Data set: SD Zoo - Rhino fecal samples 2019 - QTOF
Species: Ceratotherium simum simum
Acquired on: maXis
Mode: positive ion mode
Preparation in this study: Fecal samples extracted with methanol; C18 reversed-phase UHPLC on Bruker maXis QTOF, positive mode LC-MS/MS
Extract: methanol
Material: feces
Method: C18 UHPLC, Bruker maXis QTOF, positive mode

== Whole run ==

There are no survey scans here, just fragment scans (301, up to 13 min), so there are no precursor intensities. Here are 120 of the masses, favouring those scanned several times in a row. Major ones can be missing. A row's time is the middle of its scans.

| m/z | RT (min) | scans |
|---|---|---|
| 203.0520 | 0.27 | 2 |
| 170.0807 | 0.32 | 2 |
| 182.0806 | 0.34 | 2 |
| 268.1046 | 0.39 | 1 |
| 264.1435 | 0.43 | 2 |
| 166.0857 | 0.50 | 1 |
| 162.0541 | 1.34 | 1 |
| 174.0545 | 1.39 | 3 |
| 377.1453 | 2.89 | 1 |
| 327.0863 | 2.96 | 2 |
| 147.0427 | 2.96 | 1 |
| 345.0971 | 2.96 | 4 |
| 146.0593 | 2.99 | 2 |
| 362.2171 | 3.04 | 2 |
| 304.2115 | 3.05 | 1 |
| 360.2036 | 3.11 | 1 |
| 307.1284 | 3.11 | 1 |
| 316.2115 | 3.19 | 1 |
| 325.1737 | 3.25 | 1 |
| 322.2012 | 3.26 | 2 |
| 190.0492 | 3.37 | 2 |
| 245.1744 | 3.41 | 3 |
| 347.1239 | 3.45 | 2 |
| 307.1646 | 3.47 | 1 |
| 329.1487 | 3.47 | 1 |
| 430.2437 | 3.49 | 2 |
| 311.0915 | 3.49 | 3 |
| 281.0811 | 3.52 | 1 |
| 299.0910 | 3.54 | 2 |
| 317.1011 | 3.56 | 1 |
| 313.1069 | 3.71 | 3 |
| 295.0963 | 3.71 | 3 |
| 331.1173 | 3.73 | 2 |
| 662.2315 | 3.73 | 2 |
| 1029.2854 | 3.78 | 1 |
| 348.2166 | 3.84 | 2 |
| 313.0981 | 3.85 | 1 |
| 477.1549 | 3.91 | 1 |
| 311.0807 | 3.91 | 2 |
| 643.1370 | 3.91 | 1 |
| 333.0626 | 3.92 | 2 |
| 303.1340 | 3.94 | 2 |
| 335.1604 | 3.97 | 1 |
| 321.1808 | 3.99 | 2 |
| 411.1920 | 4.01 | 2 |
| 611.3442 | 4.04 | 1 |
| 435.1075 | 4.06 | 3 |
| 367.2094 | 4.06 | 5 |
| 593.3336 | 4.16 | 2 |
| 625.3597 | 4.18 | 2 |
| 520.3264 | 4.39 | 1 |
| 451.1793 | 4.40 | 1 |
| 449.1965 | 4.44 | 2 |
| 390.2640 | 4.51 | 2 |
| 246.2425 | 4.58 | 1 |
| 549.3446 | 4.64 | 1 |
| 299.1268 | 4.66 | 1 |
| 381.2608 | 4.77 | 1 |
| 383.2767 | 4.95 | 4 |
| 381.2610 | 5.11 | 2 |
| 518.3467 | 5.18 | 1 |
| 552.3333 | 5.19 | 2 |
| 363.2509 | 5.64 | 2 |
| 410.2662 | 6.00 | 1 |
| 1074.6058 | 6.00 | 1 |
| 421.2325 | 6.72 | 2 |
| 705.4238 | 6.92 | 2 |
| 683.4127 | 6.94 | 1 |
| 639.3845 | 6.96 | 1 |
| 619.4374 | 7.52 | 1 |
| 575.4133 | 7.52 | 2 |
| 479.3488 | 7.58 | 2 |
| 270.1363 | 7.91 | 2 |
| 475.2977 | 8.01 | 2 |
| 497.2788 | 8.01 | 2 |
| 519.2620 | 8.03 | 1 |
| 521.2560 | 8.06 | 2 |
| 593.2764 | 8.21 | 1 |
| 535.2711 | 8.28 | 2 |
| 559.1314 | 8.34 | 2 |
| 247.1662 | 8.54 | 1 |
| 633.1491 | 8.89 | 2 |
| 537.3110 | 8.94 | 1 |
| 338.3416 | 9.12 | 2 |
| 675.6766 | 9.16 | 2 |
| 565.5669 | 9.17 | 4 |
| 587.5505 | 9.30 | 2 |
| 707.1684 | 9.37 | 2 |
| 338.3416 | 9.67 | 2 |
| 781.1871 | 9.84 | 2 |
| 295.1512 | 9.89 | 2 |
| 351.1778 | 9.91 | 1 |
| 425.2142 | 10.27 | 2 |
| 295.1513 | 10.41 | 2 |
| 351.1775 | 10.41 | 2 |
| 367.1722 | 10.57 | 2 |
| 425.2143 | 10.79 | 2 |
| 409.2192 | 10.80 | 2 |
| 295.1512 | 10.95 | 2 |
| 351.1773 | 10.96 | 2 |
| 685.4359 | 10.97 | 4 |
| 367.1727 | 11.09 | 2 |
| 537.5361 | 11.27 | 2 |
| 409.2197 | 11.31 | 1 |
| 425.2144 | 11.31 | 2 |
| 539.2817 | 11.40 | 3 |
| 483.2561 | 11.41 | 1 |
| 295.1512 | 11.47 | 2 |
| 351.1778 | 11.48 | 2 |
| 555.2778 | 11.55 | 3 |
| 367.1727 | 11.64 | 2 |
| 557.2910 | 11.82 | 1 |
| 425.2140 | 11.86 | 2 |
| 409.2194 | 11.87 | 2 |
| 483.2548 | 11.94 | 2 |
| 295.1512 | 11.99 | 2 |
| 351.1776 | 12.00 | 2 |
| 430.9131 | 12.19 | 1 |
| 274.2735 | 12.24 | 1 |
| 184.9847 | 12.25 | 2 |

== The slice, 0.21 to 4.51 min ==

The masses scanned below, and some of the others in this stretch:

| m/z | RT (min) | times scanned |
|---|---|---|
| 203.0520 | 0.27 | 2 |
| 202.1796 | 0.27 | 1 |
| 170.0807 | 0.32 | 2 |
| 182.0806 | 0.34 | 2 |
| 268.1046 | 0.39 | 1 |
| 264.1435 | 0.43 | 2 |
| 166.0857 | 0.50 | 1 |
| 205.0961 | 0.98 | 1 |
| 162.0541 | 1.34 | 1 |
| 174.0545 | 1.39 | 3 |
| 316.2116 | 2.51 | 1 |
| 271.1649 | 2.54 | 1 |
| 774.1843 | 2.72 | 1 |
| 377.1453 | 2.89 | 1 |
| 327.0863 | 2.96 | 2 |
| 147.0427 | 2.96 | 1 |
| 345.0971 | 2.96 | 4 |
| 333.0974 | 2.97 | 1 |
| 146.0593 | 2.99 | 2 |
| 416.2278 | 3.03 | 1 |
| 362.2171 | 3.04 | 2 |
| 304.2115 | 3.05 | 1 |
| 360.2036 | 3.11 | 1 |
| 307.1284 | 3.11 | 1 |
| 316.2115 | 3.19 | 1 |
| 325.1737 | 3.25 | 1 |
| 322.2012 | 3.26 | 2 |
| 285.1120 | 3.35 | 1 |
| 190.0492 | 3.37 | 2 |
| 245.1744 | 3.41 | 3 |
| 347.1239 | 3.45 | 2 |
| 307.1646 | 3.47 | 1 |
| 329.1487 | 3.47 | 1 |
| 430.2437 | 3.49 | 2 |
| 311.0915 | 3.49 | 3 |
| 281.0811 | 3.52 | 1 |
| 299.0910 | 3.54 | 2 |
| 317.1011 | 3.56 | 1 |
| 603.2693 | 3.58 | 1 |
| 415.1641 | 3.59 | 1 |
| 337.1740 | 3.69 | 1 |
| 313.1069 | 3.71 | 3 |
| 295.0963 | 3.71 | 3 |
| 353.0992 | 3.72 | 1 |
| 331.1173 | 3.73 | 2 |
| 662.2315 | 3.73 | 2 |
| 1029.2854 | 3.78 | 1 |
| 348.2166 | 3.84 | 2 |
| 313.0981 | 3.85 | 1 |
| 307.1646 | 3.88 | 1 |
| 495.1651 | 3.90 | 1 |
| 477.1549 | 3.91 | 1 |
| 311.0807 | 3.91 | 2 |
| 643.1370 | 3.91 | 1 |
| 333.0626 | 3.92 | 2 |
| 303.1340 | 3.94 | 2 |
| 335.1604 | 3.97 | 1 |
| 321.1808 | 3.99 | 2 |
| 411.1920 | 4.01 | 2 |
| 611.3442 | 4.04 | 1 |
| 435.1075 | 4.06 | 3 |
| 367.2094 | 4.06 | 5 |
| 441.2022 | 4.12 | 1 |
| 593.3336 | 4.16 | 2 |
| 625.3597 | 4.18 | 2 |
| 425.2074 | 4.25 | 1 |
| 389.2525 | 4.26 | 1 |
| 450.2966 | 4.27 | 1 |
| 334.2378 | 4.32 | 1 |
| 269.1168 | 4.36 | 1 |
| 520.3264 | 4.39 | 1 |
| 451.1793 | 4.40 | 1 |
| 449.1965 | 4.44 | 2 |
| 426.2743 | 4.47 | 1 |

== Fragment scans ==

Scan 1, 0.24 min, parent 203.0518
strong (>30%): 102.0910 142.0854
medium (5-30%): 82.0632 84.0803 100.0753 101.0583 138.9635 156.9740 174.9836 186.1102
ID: Likely inorganic or metal-containing ion. A better scan would help confirm this.

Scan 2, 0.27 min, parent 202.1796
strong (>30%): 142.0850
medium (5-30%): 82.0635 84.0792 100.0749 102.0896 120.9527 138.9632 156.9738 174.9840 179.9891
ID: Best ion formula, uncertain: C11H24NO2+. Much of the strong signal is not assigned to this ion.

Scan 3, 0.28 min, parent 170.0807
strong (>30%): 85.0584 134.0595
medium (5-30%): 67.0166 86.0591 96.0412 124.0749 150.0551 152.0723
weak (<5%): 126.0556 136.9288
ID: Composition C8H12NO3+; not identified further. A better scan would help confirm this. Much of the strong signal is not assigned to this ion.

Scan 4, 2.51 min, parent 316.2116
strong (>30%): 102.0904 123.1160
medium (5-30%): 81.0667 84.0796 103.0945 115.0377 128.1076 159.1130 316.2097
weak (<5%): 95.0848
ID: Ion C16H30NO5+, likely [M+H]+ of C16H29NO5; structure open. Class: Fatty Acyls.
Assigned peaks: 84.0796 C5H10N+; 95.0848 C7H11+; 102.0904 C5H12NO+; 115.0377 C5H7O3+; 123.1160 C9H15+ (C7H15NO5 lost); 316.2097 precursor
Possible structures for C16H29NO5 [M+H]+ (probability): COC(=O)CCC(=O)OCCN1C(C)(C)CC(O)CC1(C)C (0.11); CC1(C)CC(OC(=O)CCCC(=O)O)CC(C)(C)N1CCO (in silico) (0.03); COC(=O)CCC(=O)OC1CC(C)(C)N(CCO)C(C)(C)C1 (in silico) (0.03); something else (0.83)

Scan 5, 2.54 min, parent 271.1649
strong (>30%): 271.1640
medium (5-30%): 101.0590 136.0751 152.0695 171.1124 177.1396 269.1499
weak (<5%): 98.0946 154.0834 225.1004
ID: Composition C13H23N2O4+; not identified further. A better scan would help confirm this.
Assigned peaks: 98.0946 C6H12N+ (C7H11NO4 lost); 101.0590 C5H9O2+ (C8H14N2O2 lost); 136.0751 C8H10NO+ (C5H13NO3 lost); 152.0695 C8H10NO2+ (C5H13NO2 lost); 171.1124 C8H15N2O2+ (C5H8O2 lost); 271.1640 precursor

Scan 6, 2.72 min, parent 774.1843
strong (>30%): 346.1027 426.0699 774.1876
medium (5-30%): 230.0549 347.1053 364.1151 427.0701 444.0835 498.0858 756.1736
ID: Tentatively CC(OP(=O)(O)OCC(O)C(O)C(O)Cn1c2cc(=O)ccc-2cc2c(O)nc(O)nc21)C(=O)NC(CCC(=O)NC(CCC(=O)O)C(=O)O)C(=O)O (C29H36N5O18P, [M+H]+). Class: Carboxylic acids and derivatives.
Assigned peaks: 756.1736 C29H35N5O17P+ (H2O lost); 774.1876 precursor
Possible structures for C29H36N5O18P [M+H]+ (probability): CC(OP(=O)(O)OCC(O)C(O)C(O)Cn1c2cc(=O)ccc-2cc2c(O)nc(O)nc21)C(=O)NC(CCC(=O)NC(CCC(=O)O)C(=O)O)C(=O)O (0.57); something else (0.43)

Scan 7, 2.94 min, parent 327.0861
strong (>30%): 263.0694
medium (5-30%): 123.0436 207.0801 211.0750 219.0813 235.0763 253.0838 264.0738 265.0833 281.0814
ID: Ion C18H15O6+, likely [M+H]+ of C18H14O6; structure open.
Assigned peaks: 123.0436 C7H7O2+; 207.0801 C15H11O+ (C3H4O5 lost); 211.0750 C14H11O2+ (C4H4O4 lost); 253.0838 C16H13O3+ (C2H2O3 lost); 263.0694 C17H11O3+ (CH2O2 + H2O lost); 265.0833 C17H13O3+ (CH2O3 lost); 281.0814 C17H13O4+ (CH2O2 lost)

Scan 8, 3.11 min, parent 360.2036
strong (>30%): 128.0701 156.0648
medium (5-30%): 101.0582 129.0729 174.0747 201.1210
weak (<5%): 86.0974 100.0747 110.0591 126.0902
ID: Ion C17H30NO7+, likely [M+H]+ of C17H29NO7; structure open. Class: Carboxylic acids and derivatives.
Assigned peaks: 101.0582 C5H9O2+; 110.0591 C6H8NO+; 126.0902 C7H12NO+; 128.0701 C6H10NO2+; 156.0648 C7H10NO3+; 174.0747 C7H12NO4+ (C10H18O3 lost)

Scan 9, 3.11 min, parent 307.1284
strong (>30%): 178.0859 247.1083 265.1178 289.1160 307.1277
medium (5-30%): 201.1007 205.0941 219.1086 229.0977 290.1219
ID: Ion C15H19N2O5+, likely [M+H]+ of C15H18N2O5; structure open.
Assigned peaks: 178.0859 C10H12NO2+ (C5H7NO3 lost); 201.1007 C12H13N2O+ (C3H6O4 lost); 265.1178 C13H17N2O4+ (C2H2O lost); 289.1160 C15H17N2O4+ (H2O lost); 307.1277 precursor

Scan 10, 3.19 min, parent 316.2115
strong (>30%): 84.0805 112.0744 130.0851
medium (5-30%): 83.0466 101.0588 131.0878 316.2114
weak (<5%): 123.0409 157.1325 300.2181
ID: Ion C16H30NO5+, likely [M+H]+ of C16H29NO5; structure open.
Assigned peaks: 84.0805 C5H10N+; 101.0588 C5H9O2+; 112.0744 C6H10NO+; 130.0851 C6H12NO2+ (C10H18O3 lost); 316.2114 precursor

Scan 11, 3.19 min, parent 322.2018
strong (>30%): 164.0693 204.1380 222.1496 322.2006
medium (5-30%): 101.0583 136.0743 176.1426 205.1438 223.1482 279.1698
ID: Best ion formula, uncertain: C18H28NO4+.
Assigned peaks: 101.0583 C5H9O2+; 136.0743 C8H10NO+ (C10H18O3 lost); 164.0693 C9H10NO2+ (C9H18O2 lost); 176.1426 C12H18N+ (C6H10O4 lost); 204.1380 C13H18NO+ (C5H10O3 lost); 223.1482 C17H19+; 322.2006 precursor
Possible structures for C18H27NO4 [M+H]+ (probability): CCCCCCC1=CC(=NOC(=O)CCCOC)C(C)=CC1=O (0.12); something else (0.88)

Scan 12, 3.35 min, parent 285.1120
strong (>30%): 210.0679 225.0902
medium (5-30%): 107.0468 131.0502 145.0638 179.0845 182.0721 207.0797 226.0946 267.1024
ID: Ion C17H17O4+, likely [M+H]+ of C17H16O4; structure open.
Assigned peaks: 145.0638 C10H9O+ (C7H8O3 lost); 179.0845 C14H11+ (C3H6O4 lost); 207.0797 C15H11O+ (C2H6O3 lost); 225.0902 C15H13O2+ (C2H4O2 lost)

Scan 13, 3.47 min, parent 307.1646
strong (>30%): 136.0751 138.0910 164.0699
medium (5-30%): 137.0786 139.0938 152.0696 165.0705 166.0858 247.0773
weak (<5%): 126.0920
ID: Best ion formula, uncertain: C16H23N2O4+. A better scan would help confirm this.
Assigned peaks: 136.0751 C8H10NO+ (C8H13NO3 lost); 138.0910 C8H12NO+ (C8H11NO3 lost); 152.0696 C8H10NO2+ (C8H13NO2 lost); 164.0699 C9H10NO2+ (C7H13NO2 lost); 166.0858 C9H12NO2+ (C7H11NO2 lost)

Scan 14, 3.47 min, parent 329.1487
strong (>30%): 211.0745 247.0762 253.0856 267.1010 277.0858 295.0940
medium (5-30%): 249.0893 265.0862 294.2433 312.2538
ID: Likely metal adduct ion.

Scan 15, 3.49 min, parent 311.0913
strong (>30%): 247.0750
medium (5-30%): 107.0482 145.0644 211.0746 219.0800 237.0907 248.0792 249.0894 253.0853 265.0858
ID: Ion C18H15O5+, likely [M+H]+ of C18H14O5; structure open.
Assigned peaks: 107.0482 C7H7O+; 145.0644 C10H9O+ (C8H6O4 lost); 211.0746 C14H11O2+ (C4H4O3 lost); 219.0800 C16H11O+ (C2H4O4 lost); 237.0907 C16H13O2+ (C2H2O3 lost); 247.0750 C17H11O2+ (CH2O2 + H2O lost); 249.0894 C17H13O2+ (CH2O3 lost); 253.0853 C16H13O3+ (C2H2O2 lost); 265.0858 C17H13O3+ (CH2O2 lost)

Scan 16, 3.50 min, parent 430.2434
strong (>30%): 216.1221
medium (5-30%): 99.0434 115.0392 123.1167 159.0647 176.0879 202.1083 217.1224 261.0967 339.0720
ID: Likely COC(=O)CCC(=O)OCCN1C(C)(C)CC(OC(=O)CCC(=O)OC)CC1(C)C (C21H35NO8, [M+H]+).
Assigned peaks: 99.0434 C5H7O2+; 115.0392 C5H7O3+ from *C(=O)CCC(=O)OC; 123.1167 C9H15+; 159.0647 C7H11O4+ from *CCOC(=O)CCC(=O)OC; 216.1221 C10H18NO4+; 217.1224 C14H17O2+; 261.0967 C11H17O7+ (C10H19NO lost)
Possible structures for C21H35NO8 [M+H]+ (probability): COC(=O)CCC(=O)OCCN1C(C)(C)CC(OC(=O)CCC(=O)OC)CC1(C)C (0.74); something else (0.26)

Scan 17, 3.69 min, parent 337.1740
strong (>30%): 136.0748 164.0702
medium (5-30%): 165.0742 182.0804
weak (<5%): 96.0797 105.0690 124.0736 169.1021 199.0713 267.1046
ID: Best ion formula, uncertain: C17H25N2O5+.
Assigned peaks: 105.0690 C8H9+; 136.0748 C8H10NO+; 164.0702 C9H10NO2+ (C8H15NO3 lost); 182.0804 C9H12NO3+ (C8H13NO2 lost)

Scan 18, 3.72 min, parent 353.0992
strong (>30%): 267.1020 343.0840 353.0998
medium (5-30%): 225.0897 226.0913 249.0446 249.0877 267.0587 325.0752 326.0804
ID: Best ion formula, uncertain: C18H18NaO6+. A better scan would help confirm this.

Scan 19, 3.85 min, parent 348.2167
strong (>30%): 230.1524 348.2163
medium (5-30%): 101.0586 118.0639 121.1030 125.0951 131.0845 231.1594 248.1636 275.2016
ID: Ion C20H30NO4+, likely [M+H]+ of C20H29NO4; structure open.
Assigned peaks: 101.0586 C5H9O2+; 118.0639 C8H8N+; 125.0951 C8H13O+; 131.0845 C10H11+; 230.1524 C15H20NO+ (C5H10O3 lost); 231.1594 C12H23O4+ (C8H7N lost); 248.1636 C15H22NO2+ (C5H8O2 lost); 348.2163 precursor

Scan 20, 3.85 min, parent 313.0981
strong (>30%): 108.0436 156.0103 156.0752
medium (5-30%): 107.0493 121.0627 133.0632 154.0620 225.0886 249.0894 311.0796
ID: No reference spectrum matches. No formula scored well. Small ions: 107.0493 C7H7O+.

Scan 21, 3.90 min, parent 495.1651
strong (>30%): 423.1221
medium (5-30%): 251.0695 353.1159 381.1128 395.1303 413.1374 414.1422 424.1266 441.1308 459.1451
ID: Best ion formula, uncertain: C27H27O9+.
Assigned peaks: 251.0695 C16H11O3+; 353.1159 C24H17O3+; 395.1303 C19H23O9+ (C8H4 lost); 413.1374 C26H21O5+; 423.1221 C27H19O5+; 441.1308 C27H21O6+ (3 H2O lost)

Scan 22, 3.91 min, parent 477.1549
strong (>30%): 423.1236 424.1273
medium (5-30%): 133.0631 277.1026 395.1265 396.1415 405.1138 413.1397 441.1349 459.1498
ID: Best ion formula, uncertain: C27H25O8+.
Assigned peaks: 133.0631 C9H9O+; 395.1265 C26H19O4+; 423.1236 C27H19O5+ (3 H2O lost)

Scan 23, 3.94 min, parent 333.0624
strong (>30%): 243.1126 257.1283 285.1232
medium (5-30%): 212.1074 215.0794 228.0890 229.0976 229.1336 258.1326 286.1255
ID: Composition C12H14N4NaO4S+; not identified further. This ion alone may not settle the call. Much of the strong signal is not assigned to this ion.

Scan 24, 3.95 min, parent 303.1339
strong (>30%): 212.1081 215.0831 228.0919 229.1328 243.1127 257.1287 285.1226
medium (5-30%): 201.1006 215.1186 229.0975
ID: Ion C16H19N2O4+, likely [M+H]+ of C16H18N2O4; structure open. A better scan would help confirm this.
Assigned peaks: 201.1006 C12H13N2O+ (C4H6O3 lost); 229.0975 C13H13N2O2+ (C3H6O2 lost); 229.1328 C14H17N2O+ (C2H2O3 lost); 243.1127 C14H15N2O2+ (C2H4O2 lost); 257.1287 C15H17N2O2+ (CH2O2 lost); 285.1226 C16H17N2O3+ (H2O lost)
Possible structures for C16H18N2O4 [M+H]+ (probability): C=CC1=C(C)C(=CC2=C(C)C(CCC(=O)O)C(=O)N2)NC1=O (0.37); C=CC1=C(C)C(=O)NC1=CC1=C(C)C(CCC(=O)O)C(=O)N1 (0.19); CC1CN1C1=CC(=O)c2c(c(CO)c(C=CCO)n2C)C1=O (0.06); CCC=C1Cn2c(cc3c(c2=O)COC(=O)C3(O)CC)C1=N (0.04); something else (0.34)

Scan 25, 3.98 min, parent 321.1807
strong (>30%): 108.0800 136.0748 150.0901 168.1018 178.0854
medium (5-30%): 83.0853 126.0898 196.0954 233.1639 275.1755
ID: Ion C17H25N2O4+, likely [M+H]+ of C17H24N2O4; structure open.
Assigned peaks: 83.0853 C6H11+; 108.0800 C7H10N+; 126.0898 C7H12NO+ (C10H13NO3 lost); 136.0748 C8H10NO+ (C9H15NO3 lost); 150.0901 C9H12NO+ (C8H13NO3 lost); 168.1018 C9H14NO2+ (C8H11NO2 lost); 178.0854 C10H12NO2+ (C7H13NO2 lost); 196.0954 C10H14NO3+ (C7H11NO lost); 233.1639 C14H21N2O+ (C3H4O3 lost); 275.1755 C16H23N2O2+ (CH2O2 lost)

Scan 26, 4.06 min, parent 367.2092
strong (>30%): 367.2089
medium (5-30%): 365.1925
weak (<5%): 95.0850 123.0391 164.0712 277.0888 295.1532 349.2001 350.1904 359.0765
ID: Best ion formula, uncertain: C18H32NaO6+. A better scan would help confirm this.

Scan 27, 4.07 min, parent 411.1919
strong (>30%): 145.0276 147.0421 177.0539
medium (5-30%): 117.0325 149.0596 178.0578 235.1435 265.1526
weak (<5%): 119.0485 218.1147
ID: Likely COc1cc(C=CC(=O)NCCCCNC(=O)C=Cc2ccc(O)cc2)ccc1O (C23H26N2O5, [M+H]+). Class: Cinnamic acids and derivatives.
Assigned peaks: 117.0325 C8H5O+; 119.0485 C8H7O+ from *C=Cc1ccc(O)cc1; 145.0276 C9H5O2+; 147.0421 C9H7O2+ coumaroyl acylium; 149.0596 C9H9O2+; 177.0539 C10H9O3+ feruloyl acylium; 218.1147 C13H16NO2+ from *CCCCNC(=O)C=Cc1ccc(O)cc1; 235.1435 C13H19N2O2+ from *NCCCCNC(=O)C=Cc1ccc(O)cc1; 265.1526 C14H21N2O3+ (C9H6O2 lost)
Possible structures for C23H26N2O5 [M+H]+ (probability): COc1cc(C=CC(=O)NCCCCNC(=O)C=Cc2ccc(O)cc2)ccc1O (0.72); Coumaroyl feruloylputrescine, COc1cc(C=CC(=O)N(CCCCN)C(=O)C=Cc2ccc(O)cc2)ccc1O (0.04); something else (0.24)

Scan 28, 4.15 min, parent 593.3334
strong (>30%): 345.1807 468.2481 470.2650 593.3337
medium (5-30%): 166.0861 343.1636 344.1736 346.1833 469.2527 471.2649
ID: Tentatively Urobilinogen, CCC1=C(C)C(Cc2[nH]c(Cc3[nH]c(CC4NC(=O)C(C)=C4CC)c(C)c3CCC(=O)O)c(CCC(=O)O)c2C)NC1=O (C33H44N4O6, [M+H]+). Class: Tetrapyrroles and derivatives.
Assigned peaks: 166.0861 C9H12NO2+; 343.1636 C19H23N2O4+; 344.1736 C22H22N3O+; 471.2649 C30H35N2O3+ (C3H10N2O3 lost); 593.3337 precursor
Possible structures for C33H44N4O6 [M+H]+ (probability): Urobilinogen, CCC1=C(C)C(Cc2[nH]c(Cc3[nH]c(CC4NC(=O)C(C)=C4CC)c(C)c3CCC(=O)O)c(CCC(=O)O)c2C)NC1=O (0.58); CCC=C(C)C(Cc1[nH]c(C=C2N=C(CC3NC(=O)C(C)=C3CC)C(C)=C2CCC(=O)O)c(CCC(=O)O)c1C)NC=O (0.04); CCC1=C(C)C(Cc2[nH]c(Cc3[nH]c(CC4NC(=O)C(CC)=C4C)c(C)c3CCC(=O)O)c(CCC(=O)O)c2C)NC1=O (0.04); something else (0.34)

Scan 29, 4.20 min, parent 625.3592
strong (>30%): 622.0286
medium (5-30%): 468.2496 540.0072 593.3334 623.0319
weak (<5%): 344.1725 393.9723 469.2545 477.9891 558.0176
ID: Composition C34H49N4O7+; not identified further. A better scan would help confirm this. Much of the strong signal is not assigned to this ion.

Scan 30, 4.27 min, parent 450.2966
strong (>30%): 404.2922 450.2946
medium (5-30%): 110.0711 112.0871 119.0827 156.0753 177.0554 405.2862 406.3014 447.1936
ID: Best ion formula, uncertain: C24H40N3O5+.
Assigned peaks: 110.0711 C5H8N3+; 112.0871 C5H10N3+; 156.0753 C6H10N3O2+; 406.3014 C23H40N3O3+ (CO2 lost); 450.2946 precursor

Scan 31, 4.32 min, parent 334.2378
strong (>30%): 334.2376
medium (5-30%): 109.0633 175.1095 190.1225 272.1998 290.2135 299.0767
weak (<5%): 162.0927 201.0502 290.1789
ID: Best ion formula, uncertain: C20H32NO3+.
Assigned peaks: 109.0633 C7H9O+; 175.1095 C12H15O+ (C8H17NO2 lost); 190.1225 C12H16NO+ (C8H16O2 lost); 272.1998 C18H26NO+ (C2H6O2 lost); 334.2376 precursor

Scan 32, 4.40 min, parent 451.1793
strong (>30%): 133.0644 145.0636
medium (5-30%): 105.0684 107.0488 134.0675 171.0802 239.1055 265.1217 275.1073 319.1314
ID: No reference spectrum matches. Tentative formulas, best first: C24H27N4O3S+ 0.08.

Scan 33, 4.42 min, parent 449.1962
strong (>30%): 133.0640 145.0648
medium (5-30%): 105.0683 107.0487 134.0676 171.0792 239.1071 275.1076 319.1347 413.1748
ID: Ion C27H29O6+, likely [M+H]+ of C27H28O6; structure open.
Assigned peaks: 105.0683 C8H9+; 107.0487 C7H7O+; 133.0640 C9H9O+; 145.0648 C10H9O+; 171.0792 C12H11O+; 239.1071 C16H15O2+; 413.1748 C27H25O4+ (2 H2O lost)

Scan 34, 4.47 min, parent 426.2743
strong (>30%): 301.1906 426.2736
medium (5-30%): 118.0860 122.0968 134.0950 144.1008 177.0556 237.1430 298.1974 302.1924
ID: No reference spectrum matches. No formula scored well. Small ions: 122.0968 C8H12N+, 118.0860 C5H12NO2+.

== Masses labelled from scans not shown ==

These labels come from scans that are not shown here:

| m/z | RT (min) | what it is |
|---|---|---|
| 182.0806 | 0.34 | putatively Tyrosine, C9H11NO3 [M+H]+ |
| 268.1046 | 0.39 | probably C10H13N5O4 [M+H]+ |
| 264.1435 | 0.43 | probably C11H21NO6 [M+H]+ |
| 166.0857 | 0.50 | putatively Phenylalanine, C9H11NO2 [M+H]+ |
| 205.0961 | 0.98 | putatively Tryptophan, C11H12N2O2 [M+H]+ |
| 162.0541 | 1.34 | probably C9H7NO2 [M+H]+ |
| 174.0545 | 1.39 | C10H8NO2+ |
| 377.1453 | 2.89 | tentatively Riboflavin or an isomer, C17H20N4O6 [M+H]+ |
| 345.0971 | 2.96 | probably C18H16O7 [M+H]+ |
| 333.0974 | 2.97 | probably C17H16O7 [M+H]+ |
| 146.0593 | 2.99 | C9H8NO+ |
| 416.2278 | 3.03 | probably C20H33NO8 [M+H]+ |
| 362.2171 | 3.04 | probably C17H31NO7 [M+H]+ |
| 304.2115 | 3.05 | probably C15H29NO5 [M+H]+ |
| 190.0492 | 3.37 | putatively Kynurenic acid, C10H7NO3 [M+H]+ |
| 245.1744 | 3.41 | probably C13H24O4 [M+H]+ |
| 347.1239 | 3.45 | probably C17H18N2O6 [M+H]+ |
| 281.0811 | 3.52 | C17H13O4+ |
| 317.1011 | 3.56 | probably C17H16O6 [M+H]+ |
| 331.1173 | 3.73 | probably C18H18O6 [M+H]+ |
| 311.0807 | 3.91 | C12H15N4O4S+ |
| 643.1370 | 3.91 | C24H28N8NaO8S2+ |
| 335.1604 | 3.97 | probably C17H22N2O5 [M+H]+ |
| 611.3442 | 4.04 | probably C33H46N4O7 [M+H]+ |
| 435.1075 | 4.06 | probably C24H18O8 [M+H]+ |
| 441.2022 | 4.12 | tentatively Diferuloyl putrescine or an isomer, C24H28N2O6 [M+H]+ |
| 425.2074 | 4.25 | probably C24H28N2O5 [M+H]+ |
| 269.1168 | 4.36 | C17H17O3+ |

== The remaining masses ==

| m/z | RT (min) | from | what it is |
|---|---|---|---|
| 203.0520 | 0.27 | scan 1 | probably an inorganic or metal-containing ion |
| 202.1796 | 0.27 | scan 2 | tentatively C11H24NO2+ (the spectrum may be mixed) |
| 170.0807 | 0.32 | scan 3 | probably C8H12NO3+ (the spectrum may be mixed) |
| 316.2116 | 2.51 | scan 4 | probably C16H29NO5 [M+H]+ |
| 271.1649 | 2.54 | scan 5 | probably C13H23N2O4+ |
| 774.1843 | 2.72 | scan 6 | tentatively CC(OP(=O)(O)OCC(O)C(O)C(O)Cn1c2cc(=O)ccc-2cc2c(O)nc(O)nc21)C(=O)NC(CCC(=O)NC(CCC(=O)O)C(=O)O)C(=O)O, C29H36N5O18P [M+H]+ |
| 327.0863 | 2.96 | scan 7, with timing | probably [M+H-H2O]+ of the molecule that gives 345.0971 (C18H16O7) |
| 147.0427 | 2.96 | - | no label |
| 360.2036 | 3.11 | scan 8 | probably C17H29NO7 [M+H]+ |
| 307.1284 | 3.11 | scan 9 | probably C15H18N2O5 [M+H]+ |
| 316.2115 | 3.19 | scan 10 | probably C16H29NO5 [M+H]+ |
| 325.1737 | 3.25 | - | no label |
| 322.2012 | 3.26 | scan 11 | tentatively C18H28NO4+ |
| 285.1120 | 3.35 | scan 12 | probably C17H16O4 [M+H]+ |
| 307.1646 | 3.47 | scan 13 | tentatively C16H23N2O4+ |
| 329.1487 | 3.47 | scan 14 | probably a metal adduct ion |
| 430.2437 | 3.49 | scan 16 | likely COC(=O)CCC(=O)OCCN1C(C)(C)CC(OC(=O)CCC(=O)OC)CC1(C)C, C21H35NO8 [M+H]+, usually a lab contaminant |
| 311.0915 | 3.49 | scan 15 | probably C18H14O5 [M+H]+ |
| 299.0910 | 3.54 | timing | probably [M+H-H2O]+ of the molecule that gives 317.1011 (C17H16O6) |
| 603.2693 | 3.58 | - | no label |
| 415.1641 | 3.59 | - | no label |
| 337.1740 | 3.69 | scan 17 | tentatively C17H25N2O5+ |
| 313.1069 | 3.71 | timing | probably [M+H-H2O]+ of the molecule that gives 331.1173 (C18H18O6) |
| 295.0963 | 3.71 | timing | probably [M+H-2H2O]+ of the molecule that gives 331.1173 (C18H18O6) |
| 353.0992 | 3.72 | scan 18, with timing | probably [M+Na]+ of the molecule that gives 331.1173 (C18H18O6) |
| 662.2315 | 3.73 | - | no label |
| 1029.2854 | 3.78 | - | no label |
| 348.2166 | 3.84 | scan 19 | probably C20H29NO4 [M+H]+ |
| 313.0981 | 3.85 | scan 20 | no label |
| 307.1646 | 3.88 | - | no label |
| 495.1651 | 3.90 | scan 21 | tentatively C27H27O9+ |
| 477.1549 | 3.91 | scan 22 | tentatively C27H25O8+ |
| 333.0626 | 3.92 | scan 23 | probably C12H14N4NaO4S+ (the spectrum may be mixed) |
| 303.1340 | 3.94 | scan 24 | probably C16H18N2O4 [M+H]+ |
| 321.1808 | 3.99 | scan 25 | probably C17H24N2O4 [M+H]+ |
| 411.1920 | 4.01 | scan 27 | likely COc1cc(C=CC(=O)NCCCCNC(=O)C=Cc2ccc(O)cc2)ccc1O, C23H26N2O5 [M+H]+ |
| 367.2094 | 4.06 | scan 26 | tentatively C18H32NaO6+ |
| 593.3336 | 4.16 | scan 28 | tentatively Urobilinogen, C33H44N4O6 [M+H]+ |
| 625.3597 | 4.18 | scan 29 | probably C34H49N4O7+ (the spectrum may be mixed) |
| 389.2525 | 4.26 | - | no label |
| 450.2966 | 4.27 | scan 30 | tentatively C24H40N3O5+ |
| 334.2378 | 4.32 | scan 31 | tentatively C20H32NO3+ |
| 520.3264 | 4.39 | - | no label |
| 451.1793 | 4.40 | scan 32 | no label |
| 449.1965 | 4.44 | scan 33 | probably C27H28O6 [M+H]+ |
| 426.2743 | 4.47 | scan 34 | no label |

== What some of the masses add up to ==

- At 2.96 min, 2 masses probably come from one molecule, C18H16O7: 345.0971 [M+H]+ and 327.0863 [M+H-H2O]+.
- At 3.56 min, 2 masses probably come from one molecule, C17H16O6: 317.1011 [M+H]+ and 299.0910 [M+H-H2O]+.
- At 3.73 min, 4 masses probably come from one molecule, C18H18O6: 331.1173 [M+H]+, 353.0992 [M+Na]+, 313.1069 [M+H-H2O]+ and 295.0963 [M+H-2H2O]+.